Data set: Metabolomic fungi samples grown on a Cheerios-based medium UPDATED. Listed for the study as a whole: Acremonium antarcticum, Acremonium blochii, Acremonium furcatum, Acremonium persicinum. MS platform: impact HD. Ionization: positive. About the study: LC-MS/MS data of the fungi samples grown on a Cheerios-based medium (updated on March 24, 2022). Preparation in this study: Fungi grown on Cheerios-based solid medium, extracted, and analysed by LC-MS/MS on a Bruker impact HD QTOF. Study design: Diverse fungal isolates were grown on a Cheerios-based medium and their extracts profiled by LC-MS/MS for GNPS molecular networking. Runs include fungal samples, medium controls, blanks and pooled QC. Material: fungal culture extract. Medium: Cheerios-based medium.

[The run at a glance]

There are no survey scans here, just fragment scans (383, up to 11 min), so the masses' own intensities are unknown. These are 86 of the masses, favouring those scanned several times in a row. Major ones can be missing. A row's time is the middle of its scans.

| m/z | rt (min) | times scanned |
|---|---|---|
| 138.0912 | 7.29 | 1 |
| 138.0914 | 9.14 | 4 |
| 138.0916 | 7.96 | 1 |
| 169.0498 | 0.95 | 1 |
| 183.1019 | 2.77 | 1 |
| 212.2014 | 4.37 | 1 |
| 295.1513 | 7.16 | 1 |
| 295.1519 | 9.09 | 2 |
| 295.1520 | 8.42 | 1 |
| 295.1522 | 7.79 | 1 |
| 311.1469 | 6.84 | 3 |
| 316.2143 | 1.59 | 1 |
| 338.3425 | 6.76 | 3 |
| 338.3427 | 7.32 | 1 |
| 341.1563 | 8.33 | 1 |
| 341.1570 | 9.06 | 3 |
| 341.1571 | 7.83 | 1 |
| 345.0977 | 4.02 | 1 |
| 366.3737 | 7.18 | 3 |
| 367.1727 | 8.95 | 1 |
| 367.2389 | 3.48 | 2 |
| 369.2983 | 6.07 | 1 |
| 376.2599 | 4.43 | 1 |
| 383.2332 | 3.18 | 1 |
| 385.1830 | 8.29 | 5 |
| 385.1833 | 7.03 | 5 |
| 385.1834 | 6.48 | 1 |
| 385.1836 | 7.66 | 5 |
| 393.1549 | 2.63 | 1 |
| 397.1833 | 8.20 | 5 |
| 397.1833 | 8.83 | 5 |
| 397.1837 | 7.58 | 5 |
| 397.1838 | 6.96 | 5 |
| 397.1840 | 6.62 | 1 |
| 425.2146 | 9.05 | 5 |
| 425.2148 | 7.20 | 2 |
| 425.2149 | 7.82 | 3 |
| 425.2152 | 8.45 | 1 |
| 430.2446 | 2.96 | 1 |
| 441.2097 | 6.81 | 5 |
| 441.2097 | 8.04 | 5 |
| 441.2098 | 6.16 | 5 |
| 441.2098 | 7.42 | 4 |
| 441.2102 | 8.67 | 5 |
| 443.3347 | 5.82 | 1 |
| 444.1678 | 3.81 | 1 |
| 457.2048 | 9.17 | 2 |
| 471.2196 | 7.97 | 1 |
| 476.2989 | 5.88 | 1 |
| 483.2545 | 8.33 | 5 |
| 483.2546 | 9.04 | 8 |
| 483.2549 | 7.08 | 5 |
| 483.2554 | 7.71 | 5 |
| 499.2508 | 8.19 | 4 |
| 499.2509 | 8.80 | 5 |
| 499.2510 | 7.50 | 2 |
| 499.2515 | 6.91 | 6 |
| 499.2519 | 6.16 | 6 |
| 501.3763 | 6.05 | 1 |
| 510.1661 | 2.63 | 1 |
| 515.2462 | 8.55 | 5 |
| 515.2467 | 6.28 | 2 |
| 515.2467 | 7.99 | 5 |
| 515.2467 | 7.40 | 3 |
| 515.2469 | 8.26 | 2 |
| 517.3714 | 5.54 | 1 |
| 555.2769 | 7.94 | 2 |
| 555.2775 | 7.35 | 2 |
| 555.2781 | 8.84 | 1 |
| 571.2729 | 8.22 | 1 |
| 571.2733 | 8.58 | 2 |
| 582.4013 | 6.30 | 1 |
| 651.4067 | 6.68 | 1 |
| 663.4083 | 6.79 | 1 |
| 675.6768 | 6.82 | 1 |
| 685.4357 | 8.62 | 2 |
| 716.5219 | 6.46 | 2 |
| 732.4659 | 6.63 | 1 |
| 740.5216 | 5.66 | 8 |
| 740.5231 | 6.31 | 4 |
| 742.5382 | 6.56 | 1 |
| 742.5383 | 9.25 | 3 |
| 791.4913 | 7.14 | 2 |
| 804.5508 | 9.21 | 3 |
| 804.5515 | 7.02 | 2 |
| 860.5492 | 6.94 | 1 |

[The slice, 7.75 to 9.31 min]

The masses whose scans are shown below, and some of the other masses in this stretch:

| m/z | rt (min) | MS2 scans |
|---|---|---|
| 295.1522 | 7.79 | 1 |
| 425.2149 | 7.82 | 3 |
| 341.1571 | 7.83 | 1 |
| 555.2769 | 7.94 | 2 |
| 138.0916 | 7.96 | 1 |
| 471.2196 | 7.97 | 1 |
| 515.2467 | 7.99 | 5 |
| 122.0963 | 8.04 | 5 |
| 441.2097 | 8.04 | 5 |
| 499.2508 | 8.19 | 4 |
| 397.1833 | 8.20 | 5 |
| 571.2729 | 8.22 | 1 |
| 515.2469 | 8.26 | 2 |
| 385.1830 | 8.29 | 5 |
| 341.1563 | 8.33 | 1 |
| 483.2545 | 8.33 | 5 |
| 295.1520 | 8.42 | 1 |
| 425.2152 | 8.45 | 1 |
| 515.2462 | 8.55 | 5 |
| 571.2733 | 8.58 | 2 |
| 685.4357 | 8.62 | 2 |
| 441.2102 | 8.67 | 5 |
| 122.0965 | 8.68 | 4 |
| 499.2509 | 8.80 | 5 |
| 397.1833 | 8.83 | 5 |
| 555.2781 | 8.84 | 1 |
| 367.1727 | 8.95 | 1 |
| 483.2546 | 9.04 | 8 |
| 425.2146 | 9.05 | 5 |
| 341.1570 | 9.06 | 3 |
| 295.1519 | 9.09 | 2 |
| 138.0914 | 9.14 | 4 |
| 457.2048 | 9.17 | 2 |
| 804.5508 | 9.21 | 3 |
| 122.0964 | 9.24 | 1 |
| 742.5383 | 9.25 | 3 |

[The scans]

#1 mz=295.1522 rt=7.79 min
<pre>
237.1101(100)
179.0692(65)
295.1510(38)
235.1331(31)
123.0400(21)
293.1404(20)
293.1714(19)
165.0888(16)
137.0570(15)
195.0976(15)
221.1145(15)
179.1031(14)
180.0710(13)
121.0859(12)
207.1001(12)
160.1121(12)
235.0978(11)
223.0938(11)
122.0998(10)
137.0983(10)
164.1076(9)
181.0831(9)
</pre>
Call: Tentative composition C14H24NaO5+.
Structure candidates for C14H24O5 [M+Na]+, most likely first: 1,2-bis[(4S)-2,2-dimethyl-1,3-dioxolan-4-yl]but-3-en-2-ol, C=CC(O)(CC1COC(C)(C)O1)C1COC(C)(C)O1 15%; something else 85%
Annotated peaks: 121.0859 C5H13O3+; 165.0888 C8H14NaO2+; 179.1031 C9H16NaO2+; 221.1145 C11H18NaO3+; 223.0938 C10H16NaO4+; 235.1331 C14H19O3+; 295.1510 C14H24NaO5+ precursor

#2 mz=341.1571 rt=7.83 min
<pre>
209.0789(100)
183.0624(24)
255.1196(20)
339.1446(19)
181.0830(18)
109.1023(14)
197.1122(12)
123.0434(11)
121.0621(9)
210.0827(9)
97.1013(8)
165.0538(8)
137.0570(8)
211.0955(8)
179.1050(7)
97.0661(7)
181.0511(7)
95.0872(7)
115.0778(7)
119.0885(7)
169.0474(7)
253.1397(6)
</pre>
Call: Tentative composition C15H26NaO7+. This spectrum alone may not be enough to confirm it.
Annotated peaks: 97.1013 C7H13+; 165.0538 C9H9O3+; 169.0474 C6H10NaO4+; 179.1050 C9H16NaO2+; 211.0955 C11H15O4+; 253.1397 C12H22NaO4+

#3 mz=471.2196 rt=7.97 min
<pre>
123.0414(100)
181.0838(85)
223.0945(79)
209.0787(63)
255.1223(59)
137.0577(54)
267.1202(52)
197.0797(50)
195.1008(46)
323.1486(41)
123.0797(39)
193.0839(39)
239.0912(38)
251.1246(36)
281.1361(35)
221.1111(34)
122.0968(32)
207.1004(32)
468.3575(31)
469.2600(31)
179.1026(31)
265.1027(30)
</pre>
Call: Tentative composition C21H36NaO10+. This spectrum alone may not be enough to confirm it.
Annotated peaks: 179.1026 C9H16NaO2+; 207.1004 C12H15O3+; 239.0912 C12H15O5+; 251.1246 C12H20NaO4+; 265.1027 C12H18NaO5+

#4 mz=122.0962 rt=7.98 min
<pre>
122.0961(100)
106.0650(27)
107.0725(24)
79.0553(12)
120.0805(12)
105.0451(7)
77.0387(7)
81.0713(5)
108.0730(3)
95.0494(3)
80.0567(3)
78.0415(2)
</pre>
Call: Ion C8H12N+, likely [M+H]+ of C8H11N; structure open. Class: Pyridines and derivatives.
Structure candidates for C8H11N [M+H]+, most likely first: 2,4,6-Trimethylpyridine, Cc1cc(C)nc(C)c1 38%; 2,3,6-trimethylpyridine, Cc1ccc(C)c(C)n1 4%; something else 58%
Annotated peaks: 77.0387 C6H5+; 106.0650 C7H8N+; 107.0725 C7H9N+•; 122.0961 C8H12N+ precursor

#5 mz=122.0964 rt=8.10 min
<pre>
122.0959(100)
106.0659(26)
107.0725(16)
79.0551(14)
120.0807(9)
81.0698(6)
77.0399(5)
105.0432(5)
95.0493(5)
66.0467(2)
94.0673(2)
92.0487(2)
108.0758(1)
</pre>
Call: The ion is C8H12N+.
Annotated peaks: 79.0551 C6H7+; 81.0698 C6H9+; 92.0487 C6H6N+; 106.0659 C7H8N+; 107.0725 C7H9N+•; 122.0959 C8H12N+ precursor

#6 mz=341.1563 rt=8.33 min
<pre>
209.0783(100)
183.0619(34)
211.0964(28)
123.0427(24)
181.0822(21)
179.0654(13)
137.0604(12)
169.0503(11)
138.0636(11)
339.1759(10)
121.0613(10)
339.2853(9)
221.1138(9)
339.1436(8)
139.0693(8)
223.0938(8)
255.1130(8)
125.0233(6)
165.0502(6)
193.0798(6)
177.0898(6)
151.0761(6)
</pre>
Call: Ion C15H26NaO7+, likely [M+Na]+ of C15H26O7; structure open. A better scan would help confirm this.
Annotated peaks: 125.0233 C6H5O3+; 151.0761 C9H11O2+; 169.0503 C8H9O4+; 177.0898 C11H13O2+; 211.0964 C11H15O4+; 221.1138 C11H18NaO3+; 223.0938 C10H16NaO4+

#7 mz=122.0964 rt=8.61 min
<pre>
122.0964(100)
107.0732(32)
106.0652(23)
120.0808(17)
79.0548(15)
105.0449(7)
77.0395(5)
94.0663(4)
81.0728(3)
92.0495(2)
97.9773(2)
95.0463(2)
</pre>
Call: The ion is C8H12N+. Class: Pyridines and derivatives.
Annotated peaks: 77.0395 C6H5+; 79.0548 C6H7+; 92.0495 C6H6N+; 106.0652 C7H8N+; 107.0732 C7H9N+•; 122.0964 C8H12N+ precursor

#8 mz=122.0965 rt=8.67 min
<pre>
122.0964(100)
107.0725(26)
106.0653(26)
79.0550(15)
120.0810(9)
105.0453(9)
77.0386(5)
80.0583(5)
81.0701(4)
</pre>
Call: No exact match. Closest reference: 3,5-Dimethylpyridine, Cc1cncc(C)c1 ([M+H]+ 108.0808), shifted by +14.0157 (+CH2). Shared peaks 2, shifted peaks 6. Ion C8H12N+, neutral C8H11N. Probably one more CH2 (methylated form or homolog); the site is not known. The scaffold is a hypothesis.
Annotated peaks: 77.0386 C6H5+; 79.0550 C6H7+; 81.0701 C6H9+; 106.0653 C7H8N+; 107.0725 C7H9N+•; 122.0964 C8H12N+ precursor

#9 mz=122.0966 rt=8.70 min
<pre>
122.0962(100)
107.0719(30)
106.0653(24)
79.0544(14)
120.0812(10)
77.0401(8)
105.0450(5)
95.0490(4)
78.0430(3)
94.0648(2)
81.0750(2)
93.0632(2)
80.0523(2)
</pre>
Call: Ion C8H12N+, likely [M+H]+ of C8H11N; structure open. Class: Pyridines and derivatives.
Structure candidates for C8H11N [M+H]+, most likely first: 2,4,6-Trimethylpyridine, Cc1cc(C)nc(C)c1 38%; 2,3,6-trimethylpyridine, Cc1ccc(C)c(C)n1 4%; something else 58%
Annotated peaks: 79.0544 C6H7+; 94.0648 C6H8N+; 106.0653 C7H8N+; 107.0719 C7H9N+•; 122.0962 C8H12N+ precursor

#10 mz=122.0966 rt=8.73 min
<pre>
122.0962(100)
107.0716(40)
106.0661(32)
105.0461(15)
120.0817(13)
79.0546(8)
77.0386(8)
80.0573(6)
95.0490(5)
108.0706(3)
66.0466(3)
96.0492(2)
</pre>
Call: Ion C8H12N+, likely [M+H]+ of C8H11N; structure open. Class: Pyridines and derivatives.
Structure candidates for C8H11N [M+H]+, most likely first: 2,4,6-Trimethylpyridine, Cc1cc(C)nc(C)c1 38%; 2,3,6-trimethylpyridine, Cc1ccc(C)c(C)n1 4%; something else 58%
Annotated peaks: 77.0386 C6H5+; 79.0546 C6H7+; 106.0661 C7H8N+; 107.0716 C7H9N+•; 122.0962 C8H12N+ precursor

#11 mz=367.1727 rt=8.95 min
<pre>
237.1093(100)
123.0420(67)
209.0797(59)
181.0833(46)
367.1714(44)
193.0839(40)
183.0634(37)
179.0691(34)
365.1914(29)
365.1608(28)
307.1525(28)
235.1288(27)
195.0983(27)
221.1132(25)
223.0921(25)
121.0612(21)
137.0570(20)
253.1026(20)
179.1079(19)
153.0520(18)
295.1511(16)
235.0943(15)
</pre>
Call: Ion C17H28NaO7+, likely [M+Na]+ of C17H28O7; structure open. A better scan would help confirm this.
Annotated peaks: 153.0520 C6H10NaO3+; 221.1132 C11H18NaO3+; 223.0921 C10H16NaO4+; 235.0943 C11H16NaO4+; 235.1288 C12H20NaO3+; 253.1026 C11H18NaO5+; 367.1714 C17H28NaO7+ precursor

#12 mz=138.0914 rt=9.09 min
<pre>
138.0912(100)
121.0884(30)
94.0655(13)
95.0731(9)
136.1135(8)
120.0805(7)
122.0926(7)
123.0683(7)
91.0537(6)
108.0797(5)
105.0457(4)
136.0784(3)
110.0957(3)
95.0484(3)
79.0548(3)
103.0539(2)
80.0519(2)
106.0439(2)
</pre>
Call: Ion C8H12NO+, likely [M+H]+ of C8H11NO; structure open.
Annotated peaks: 79.0548 C6H7+; 91.0537 C7H7+; 94.0655 C6H8N+; 95.0484 C6H7O+; 103.0539 C8H7+; 108.0797 C7H10N+; 110.0957 C7H12N+; 120.0805 C8H10N+; 121.0884 C8H11N+•; 138.0912 C8H12NO+ precursor

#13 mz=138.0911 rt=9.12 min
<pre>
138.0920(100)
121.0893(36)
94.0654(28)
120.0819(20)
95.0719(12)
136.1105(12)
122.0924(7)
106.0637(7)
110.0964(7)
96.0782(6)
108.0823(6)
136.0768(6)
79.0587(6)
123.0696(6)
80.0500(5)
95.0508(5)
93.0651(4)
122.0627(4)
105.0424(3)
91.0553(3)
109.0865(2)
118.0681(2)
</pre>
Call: Ion C8H12NO+, likely [M+H]+ of C8H11NO; structure open. A better scan would help confirm this.
Annotated peaks: 80.0500 C5H6N+; 94.0654 C6H8N+; 106.0637 C7H8N+; 110.0964 C7H12N+; 121.0893 C8H11N+•; 138.0920 C8H12NO+ precursor

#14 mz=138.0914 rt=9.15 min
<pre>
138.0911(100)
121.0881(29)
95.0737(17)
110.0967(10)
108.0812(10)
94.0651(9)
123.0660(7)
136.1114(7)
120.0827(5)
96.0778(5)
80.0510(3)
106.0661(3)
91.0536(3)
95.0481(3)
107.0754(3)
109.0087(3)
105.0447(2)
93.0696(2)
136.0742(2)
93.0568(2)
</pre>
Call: The ion is C8H12NO+.
Annotated peaks: 91.0536 C7H7+; 93.0696 C7H9+; 94.0651 C6H8N+; 95.0481 C6H7O+; 106.0661 C7H8N+; 108.0812 C7H10N+; 110.0967 C7H12N+; 121.0881 C8H11N+•; 138.0911 C8H12NO+ precursor

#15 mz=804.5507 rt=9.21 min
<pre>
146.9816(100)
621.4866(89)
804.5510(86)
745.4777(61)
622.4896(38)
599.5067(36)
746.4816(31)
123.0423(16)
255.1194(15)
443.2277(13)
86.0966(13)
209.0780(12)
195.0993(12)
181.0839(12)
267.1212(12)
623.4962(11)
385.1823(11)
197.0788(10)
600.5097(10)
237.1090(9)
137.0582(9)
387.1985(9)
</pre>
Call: Ion C44H80NNaO8P+, likely [M+Na]+ of C44H80NO8P; structure open. Class: Glycerophospholipids.
Annotated peaks: 86.0966 C5H12N+; 146.9816 C2H5NaO4P+; 745.4777 C41H71NaO8P+; 746.4816 C41H72NaO8P+•; 804.5510 C44H80NNaO8P+ precursor

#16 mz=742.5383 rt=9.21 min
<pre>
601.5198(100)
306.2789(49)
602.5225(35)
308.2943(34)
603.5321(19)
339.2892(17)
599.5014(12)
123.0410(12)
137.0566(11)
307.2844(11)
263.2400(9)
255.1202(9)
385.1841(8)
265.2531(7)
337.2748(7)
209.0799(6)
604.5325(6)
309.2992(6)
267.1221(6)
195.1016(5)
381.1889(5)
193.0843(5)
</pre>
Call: Lipid: PE 36:3 (C41H76NO8P, [M+H]+).
Annotated peaks: 265.2531 C18H33O+; 267.1221 C14H19O5+; 306.2789 C20H36NO+; 308.2943 C20H38NO+; 337.2748 C21H37O3+; 339.2892 C21H39O3+; 599.5014 C39H67O4+; 601.5198 C39H69O4+; 603.5321 C39H71O4+

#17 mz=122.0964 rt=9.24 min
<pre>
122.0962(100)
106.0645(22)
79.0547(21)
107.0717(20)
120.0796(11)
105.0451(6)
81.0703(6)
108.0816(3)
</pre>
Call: Ion C8H12N+, likely [M+H]+ of C8H11N; structure open. Class: Pyridines and derivatives.
Structure candidates for C8H11N [M+H]+, most likely first: 2,4,6-Trimethylpyridine, Cc1cc(C)nc(C)c1 38%; 2,3,6-trimethylpyridine, Cc1ccc(C)c(C)n1 4%; something else 58%
Annotated peaks: 79.0547 C6H7+; 81.0703 C6H9+; 106.0645 C7H8N+; 107.0717 C7H9N+•; 108.0816 C7H10N+; 122.0962 C8H12N+ precursor

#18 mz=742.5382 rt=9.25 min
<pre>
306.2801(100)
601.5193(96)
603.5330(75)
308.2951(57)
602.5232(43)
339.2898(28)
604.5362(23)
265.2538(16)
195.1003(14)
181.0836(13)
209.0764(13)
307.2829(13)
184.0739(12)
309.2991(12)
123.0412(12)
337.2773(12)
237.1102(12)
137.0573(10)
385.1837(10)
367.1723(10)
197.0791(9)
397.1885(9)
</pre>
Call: The ion is C41H77NO8P+. Class: Glycerophospholipids.
Annotated peaks: 265.2538 C18H33O+; 306.2801 C20H36NO+; 308.2951 C20H38NO+; 337.2773 C24H35N+•; 339.2898 C21H39O3+; 601.5193 C39H69O4+; 603.5330 C39H71O4+

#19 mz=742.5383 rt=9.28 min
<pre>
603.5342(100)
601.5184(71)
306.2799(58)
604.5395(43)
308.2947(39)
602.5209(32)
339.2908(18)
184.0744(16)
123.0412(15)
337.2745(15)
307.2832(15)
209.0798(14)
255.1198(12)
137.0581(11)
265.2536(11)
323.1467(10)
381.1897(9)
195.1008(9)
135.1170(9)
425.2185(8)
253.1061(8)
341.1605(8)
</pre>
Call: The ion is C41H77NO8P+. Class: Glycerophospholipids.
Annotated peaks: 135.1170 C10H15+; 253.1061 C13H17O5+; 265.2536 C18H33O+; 306.2799 C20H36NO+; 308.2947 C20H38NO+; 337.2745 C21H37O3+; 601.5184 C39H69O4+; 603.5342 C39H71O4+

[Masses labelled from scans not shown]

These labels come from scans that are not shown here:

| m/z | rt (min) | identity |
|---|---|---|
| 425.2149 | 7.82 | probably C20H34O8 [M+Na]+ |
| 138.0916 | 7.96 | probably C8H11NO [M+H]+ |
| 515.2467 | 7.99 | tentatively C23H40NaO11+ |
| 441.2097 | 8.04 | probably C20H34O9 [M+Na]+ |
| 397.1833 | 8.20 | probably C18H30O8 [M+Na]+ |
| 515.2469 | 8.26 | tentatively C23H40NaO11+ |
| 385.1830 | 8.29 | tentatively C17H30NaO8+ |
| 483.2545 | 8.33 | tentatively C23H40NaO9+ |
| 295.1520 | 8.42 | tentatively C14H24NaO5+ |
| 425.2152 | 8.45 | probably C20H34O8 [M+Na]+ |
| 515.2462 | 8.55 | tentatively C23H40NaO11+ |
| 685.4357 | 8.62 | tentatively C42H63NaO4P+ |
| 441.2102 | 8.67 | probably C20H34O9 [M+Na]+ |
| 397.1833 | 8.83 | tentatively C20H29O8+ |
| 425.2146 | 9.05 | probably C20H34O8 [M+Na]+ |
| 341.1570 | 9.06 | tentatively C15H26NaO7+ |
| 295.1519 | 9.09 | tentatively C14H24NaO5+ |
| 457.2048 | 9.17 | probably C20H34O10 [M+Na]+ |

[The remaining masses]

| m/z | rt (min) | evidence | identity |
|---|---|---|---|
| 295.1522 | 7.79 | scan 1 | tentatively C14H24NaO5+ |
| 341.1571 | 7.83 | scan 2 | tentatively C15H26NaO7+ |
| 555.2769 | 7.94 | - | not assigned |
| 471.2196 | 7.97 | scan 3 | tentatively C21H36NaO10+ |
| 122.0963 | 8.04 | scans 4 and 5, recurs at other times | probably C8H11N [M+H]+ (perhaps background, or a peak's tail) |
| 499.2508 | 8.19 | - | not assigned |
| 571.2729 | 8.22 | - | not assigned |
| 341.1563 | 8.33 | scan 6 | probably C15H26O7 [M+Na]+ |
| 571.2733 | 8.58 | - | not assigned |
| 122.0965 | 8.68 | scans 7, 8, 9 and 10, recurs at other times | probably C8H11N [M+H]+ (perhaps background, or a peak's tail) |
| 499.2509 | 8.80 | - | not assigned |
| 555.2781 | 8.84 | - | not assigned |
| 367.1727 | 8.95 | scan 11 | probably C17H28O7 [M+Na]+ |
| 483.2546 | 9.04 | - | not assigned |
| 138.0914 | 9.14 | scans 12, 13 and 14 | probably C8H11NO [M+H]+ |
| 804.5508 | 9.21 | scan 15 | probably C44H80NO8P [M+Na]+ |
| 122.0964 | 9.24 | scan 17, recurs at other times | probably C8H11N [M+H]+ (perhaps background, or a peak's tail) |
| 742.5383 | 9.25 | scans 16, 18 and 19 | PE 36:3, C41H76NO8P [M+H]+ |